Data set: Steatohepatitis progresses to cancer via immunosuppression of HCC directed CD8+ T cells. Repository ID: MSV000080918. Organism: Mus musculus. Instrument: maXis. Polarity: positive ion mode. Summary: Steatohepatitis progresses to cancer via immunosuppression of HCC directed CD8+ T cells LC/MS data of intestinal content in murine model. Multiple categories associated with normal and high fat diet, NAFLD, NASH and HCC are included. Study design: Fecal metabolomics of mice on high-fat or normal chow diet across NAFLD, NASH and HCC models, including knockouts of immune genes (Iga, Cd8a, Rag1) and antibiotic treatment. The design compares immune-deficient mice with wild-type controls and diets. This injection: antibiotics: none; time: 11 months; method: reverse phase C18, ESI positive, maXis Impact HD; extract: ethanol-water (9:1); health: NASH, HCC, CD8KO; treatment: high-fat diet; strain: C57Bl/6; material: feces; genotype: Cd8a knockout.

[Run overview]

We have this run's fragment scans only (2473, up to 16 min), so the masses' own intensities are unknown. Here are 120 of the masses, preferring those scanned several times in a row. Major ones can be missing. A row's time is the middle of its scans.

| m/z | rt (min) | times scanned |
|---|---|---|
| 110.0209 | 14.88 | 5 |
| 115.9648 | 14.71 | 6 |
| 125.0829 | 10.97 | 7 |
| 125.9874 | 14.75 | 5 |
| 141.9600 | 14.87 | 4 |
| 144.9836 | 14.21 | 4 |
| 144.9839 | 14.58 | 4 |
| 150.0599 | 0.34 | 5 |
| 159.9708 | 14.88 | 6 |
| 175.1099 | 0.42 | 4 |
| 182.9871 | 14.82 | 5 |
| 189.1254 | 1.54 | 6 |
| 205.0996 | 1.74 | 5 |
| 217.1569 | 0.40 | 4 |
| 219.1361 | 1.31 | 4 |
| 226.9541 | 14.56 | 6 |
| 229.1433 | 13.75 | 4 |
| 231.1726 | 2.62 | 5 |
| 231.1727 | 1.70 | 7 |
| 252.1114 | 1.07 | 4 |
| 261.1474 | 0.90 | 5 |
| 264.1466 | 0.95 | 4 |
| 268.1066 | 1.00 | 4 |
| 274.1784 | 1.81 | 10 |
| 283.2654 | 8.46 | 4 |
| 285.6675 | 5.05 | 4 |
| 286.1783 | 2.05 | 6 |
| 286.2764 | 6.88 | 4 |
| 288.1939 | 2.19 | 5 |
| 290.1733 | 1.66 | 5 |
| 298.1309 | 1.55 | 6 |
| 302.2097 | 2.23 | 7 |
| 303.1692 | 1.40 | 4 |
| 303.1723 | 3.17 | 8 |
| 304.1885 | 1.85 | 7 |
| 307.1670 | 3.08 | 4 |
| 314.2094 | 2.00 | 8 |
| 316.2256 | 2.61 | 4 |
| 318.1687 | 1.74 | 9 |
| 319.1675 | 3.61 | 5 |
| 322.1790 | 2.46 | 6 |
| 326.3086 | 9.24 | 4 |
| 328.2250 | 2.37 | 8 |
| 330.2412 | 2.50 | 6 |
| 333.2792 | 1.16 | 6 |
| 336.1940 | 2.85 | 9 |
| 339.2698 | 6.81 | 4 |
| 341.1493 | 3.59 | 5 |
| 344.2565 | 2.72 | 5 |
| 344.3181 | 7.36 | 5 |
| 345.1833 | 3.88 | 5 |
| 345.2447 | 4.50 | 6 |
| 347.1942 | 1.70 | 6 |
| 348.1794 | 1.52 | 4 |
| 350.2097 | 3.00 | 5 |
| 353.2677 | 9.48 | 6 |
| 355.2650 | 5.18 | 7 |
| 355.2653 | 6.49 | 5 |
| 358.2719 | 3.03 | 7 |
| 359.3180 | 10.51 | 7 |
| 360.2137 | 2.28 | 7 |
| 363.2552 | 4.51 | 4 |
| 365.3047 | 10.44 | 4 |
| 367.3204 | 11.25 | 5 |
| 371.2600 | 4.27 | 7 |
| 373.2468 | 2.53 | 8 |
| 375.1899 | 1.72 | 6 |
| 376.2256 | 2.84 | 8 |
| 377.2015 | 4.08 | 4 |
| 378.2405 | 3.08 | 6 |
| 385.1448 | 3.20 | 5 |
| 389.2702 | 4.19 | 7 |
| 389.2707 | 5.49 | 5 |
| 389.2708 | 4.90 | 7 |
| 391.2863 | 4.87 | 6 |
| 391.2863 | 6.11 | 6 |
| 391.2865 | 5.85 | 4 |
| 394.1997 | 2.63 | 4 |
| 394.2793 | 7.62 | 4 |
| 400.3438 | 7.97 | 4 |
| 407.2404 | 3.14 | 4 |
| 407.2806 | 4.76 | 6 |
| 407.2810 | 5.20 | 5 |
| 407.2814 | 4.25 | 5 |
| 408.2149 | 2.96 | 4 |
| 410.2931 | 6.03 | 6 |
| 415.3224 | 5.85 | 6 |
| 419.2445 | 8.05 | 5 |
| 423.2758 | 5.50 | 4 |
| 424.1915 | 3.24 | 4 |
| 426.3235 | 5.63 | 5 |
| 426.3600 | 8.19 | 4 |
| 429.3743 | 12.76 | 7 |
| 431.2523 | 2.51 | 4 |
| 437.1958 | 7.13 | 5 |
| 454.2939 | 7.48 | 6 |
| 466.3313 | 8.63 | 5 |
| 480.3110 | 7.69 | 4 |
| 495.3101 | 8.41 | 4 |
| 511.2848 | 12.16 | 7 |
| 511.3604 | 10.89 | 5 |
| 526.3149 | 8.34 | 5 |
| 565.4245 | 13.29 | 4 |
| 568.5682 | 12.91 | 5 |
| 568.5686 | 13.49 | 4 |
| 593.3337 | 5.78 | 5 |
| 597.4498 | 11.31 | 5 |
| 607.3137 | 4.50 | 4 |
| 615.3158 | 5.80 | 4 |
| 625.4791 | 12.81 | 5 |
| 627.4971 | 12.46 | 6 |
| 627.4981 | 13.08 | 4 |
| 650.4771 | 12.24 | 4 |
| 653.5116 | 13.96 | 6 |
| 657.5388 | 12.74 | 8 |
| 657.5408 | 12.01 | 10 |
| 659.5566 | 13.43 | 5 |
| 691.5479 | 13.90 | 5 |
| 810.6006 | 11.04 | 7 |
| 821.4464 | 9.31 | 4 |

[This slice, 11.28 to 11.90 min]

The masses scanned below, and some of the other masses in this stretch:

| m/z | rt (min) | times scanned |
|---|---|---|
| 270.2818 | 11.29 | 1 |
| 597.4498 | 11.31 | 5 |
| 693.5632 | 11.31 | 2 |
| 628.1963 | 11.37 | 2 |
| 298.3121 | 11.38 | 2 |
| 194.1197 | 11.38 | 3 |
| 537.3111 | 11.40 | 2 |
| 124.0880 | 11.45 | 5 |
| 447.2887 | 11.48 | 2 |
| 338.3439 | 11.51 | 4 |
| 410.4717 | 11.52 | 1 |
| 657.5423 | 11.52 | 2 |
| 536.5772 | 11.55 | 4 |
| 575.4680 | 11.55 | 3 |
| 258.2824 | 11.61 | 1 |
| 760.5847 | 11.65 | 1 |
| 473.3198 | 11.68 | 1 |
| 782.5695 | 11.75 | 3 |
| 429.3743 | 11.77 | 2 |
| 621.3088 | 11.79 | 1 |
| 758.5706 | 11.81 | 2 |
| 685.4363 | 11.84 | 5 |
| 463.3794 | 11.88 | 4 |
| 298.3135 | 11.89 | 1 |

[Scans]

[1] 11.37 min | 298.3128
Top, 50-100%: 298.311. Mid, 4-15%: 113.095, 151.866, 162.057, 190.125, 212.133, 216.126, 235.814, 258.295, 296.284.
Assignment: Tentative composition C19H40NO+. A better scan would help confirm this.

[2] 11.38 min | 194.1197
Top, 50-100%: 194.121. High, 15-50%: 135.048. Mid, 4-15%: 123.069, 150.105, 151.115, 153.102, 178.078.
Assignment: Neutral losses: HNCO to 151.115, C3H9N to 135.048.

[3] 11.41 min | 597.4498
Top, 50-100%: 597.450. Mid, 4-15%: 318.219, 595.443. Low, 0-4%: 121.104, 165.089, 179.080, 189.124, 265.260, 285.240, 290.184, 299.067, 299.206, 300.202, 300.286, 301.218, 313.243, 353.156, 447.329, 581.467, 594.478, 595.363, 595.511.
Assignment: Tentative composition C38H61O5+. A better scan would help confirm this.

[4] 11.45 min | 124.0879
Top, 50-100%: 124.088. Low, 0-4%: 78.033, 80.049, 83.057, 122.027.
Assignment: Assigned ions: 80.049 C5H6N+, 78.033 C5H4N+. Tentative composition C6H10N3+.

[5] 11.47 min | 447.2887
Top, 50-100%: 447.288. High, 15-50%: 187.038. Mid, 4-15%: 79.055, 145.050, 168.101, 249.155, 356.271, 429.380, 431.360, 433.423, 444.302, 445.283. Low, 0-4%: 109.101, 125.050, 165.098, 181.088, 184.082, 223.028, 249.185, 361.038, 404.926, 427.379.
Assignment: Low-mass fragments fit 109.101 C8H13+, 79.055 C6H7+.

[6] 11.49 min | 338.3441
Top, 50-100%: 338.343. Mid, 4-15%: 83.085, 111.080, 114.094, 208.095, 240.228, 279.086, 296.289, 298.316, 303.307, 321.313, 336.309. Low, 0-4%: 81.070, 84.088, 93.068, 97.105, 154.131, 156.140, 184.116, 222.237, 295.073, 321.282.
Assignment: Neutral losses: H2O + NH3 to 303.307. Fragments: 303.307 C22H39+, 83.085 C6H11+. Tentative composition C22H44NO+.

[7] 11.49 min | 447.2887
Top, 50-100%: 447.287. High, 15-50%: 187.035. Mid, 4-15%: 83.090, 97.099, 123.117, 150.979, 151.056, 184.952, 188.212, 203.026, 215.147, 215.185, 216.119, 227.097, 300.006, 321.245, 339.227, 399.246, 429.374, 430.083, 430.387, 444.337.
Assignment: Low-mass fragments fit 123.117 C9H15+, 97.099 C7H13+.

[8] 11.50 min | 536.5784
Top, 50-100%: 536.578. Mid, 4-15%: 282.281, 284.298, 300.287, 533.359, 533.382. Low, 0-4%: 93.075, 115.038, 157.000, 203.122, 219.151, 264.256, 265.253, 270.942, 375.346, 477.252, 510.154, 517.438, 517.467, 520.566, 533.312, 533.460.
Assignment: Unassigned.

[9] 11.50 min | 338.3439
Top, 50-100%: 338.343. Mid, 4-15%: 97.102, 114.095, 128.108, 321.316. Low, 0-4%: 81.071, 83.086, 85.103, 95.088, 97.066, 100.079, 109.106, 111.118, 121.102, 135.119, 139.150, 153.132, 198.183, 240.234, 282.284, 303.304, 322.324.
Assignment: Neutral losses: NH3 to 321.316, H2O + NH3 to 303.304. Assigned product ions: 321.316 C22H41O+, 240.234 C15H30NO+, 128.108 C7H14NO+, 97.102 C7H13+. Probably FA 22:1 amide, C22H43NO, as [M+H]+.

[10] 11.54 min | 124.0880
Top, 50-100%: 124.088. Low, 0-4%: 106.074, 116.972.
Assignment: Tentative composition C6H10N3+. A better scan would help confirm this.

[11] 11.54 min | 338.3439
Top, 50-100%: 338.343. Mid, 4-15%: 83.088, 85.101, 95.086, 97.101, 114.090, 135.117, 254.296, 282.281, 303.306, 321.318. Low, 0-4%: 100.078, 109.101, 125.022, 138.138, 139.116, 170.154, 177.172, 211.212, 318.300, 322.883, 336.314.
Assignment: Neutral losses: NH3 to 321.318, H2O + NH3 to 303.306, C4H8 to 282.281. Fragment formulas: 321.318 C22H41O+, 303.306 C22H39+, 135.117 C10H15+, 114.090 C6H12NO+, 97.101 C7H13+, 85.101 C6H13+. Probably FA 22:1 amide, C22H43NO, as [M+H]+.

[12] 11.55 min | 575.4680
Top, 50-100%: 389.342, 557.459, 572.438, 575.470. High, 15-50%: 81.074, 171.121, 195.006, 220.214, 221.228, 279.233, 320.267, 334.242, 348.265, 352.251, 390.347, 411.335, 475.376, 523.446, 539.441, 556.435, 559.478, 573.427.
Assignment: Neutral losses: H2O to 557.459. Tentative composition C36H63O5+. A better scan would help confirm this.

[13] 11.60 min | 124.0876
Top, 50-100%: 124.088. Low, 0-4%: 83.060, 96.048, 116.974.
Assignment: Tentative composition C6H10N3+. A better scan would help confirm this.

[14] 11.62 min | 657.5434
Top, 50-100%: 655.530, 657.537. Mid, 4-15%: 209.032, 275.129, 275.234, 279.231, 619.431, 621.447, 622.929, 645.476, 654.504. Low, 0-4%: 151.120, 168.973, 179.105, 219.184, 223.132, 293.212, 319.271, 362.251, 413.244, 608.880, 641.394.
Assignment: Tentative composition C40H74NaO5+. A better scan would help confirm this.

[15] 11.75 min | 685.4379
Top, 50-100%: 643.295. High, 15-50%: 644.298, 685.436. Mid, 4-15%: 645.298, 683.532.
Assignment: Tentative composition C42H63NaO4P+. Another ion of the same compound would help confirm this. Some main peaks are unassigned, so the spectrum may be mixed.

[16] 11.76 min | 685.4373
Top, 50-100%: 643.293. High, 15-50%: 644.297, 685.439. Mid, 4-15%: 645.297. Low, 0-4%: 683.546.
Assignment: The ion is C42H63NaO4P+. Another ion of the same compound would help confirm this. Some main peaks are unassigned, so the spectrum may be mixed.

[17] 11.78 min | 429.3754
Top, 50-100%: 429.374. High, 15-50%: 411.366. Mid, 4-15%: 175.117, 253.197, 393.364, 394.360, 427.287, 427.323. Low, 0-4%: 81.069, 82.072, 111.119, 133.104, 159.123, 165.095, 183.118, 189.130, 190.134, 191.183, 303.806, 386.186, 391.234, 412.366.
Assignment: Neutral losses: H2O to 411.366. The ion is C29H49O2+. A better scan would help confirm this.

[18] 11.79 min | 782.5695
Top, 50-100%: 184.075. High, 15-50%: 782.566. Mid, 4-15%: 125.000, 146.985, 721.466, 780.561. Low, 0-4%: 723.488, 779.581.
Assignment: Fragment formulas: 184.075 C12H10NO+, 146.985 C4H4O4P+. Tentative composition C44H81NO8P+.

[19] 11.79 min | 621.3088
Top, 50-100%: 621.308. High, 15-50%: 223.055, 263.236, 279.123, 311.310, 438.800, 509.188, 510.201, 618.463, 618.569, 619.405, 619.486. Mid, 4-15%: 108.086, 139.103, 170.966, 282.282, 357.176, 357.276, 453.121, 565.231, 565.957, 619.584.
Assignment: The ion is C33H51O7P2+. A better scan would help confirm this.

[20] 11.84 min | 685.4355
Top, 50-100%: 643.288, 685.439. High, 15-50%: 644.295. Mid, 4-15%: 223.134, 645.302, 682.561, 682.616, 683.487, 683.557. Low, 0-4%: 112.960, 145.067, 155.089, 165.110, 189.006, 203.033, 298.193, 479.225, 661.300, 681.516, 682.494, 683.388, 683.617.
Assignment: The ion is C42H63NaO4P+. Another ion of the same compound would help confirm this.

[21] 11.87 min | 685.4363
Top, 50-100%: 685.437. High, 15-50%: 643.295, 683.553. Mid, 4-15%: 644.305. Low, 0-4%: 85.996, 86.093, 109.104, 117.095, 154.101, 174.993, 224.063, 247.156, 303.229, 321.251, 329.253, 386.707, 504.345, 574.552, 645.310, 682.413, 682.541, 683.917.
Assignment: The ion is C42H63NaO4P+. Another ion of the same compound would help confirm this.

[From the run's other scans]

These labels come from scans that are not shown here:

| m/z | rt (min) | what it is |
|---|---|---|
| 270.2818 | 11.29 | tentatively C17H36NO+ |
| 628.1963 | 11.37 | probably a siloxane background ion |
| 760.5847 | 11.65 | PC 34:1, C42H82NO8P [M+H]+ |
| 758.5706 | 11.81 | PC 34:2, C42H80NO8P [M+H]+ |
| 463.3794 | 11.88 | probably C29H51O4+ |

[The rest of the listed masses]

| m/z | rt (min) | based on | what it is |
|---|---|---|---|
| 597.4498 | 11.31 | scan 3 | tentatively C38H61O5+ |
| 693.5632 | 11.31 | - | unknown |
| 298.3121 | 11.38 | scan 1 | tentatively C19H40NO+ |
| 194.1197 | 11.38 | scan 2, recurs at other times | unknown (perhaps background, or a peak's tail) |
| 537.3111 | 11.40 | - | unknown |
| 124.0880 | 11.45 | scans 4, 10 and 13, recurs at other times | tentatively C6H10N3+ (perhaps background, or a peak's tail) |
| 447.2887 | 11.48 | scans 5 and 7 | unknown |
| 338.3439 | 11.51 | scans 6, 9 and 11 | likely FA 22:1 amide, C22H43NO [M+H]+, usually a lab contaminant |
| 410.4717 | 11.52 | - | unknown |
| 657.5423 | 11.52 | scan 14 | tentatively C40H74NaO5+ |
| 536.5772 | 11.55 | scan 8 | unknown |
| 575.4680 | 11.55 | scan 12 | tentatively C36H63O5+ |
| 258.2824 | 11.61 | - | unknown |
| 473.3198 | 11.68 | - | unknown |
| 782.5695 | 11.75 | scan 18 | tentatively C44H81NO8P+ |
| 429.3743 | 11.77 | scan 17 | probably C29H49O2+ |
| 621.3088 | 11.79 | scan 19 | probably C33H51O7P2+ |
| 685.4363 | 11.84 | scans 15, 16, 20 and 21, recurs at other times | tentatively C42H63NaO4P+ (the spectrum may be mixed) (perhaps background, or a peak's tail) |
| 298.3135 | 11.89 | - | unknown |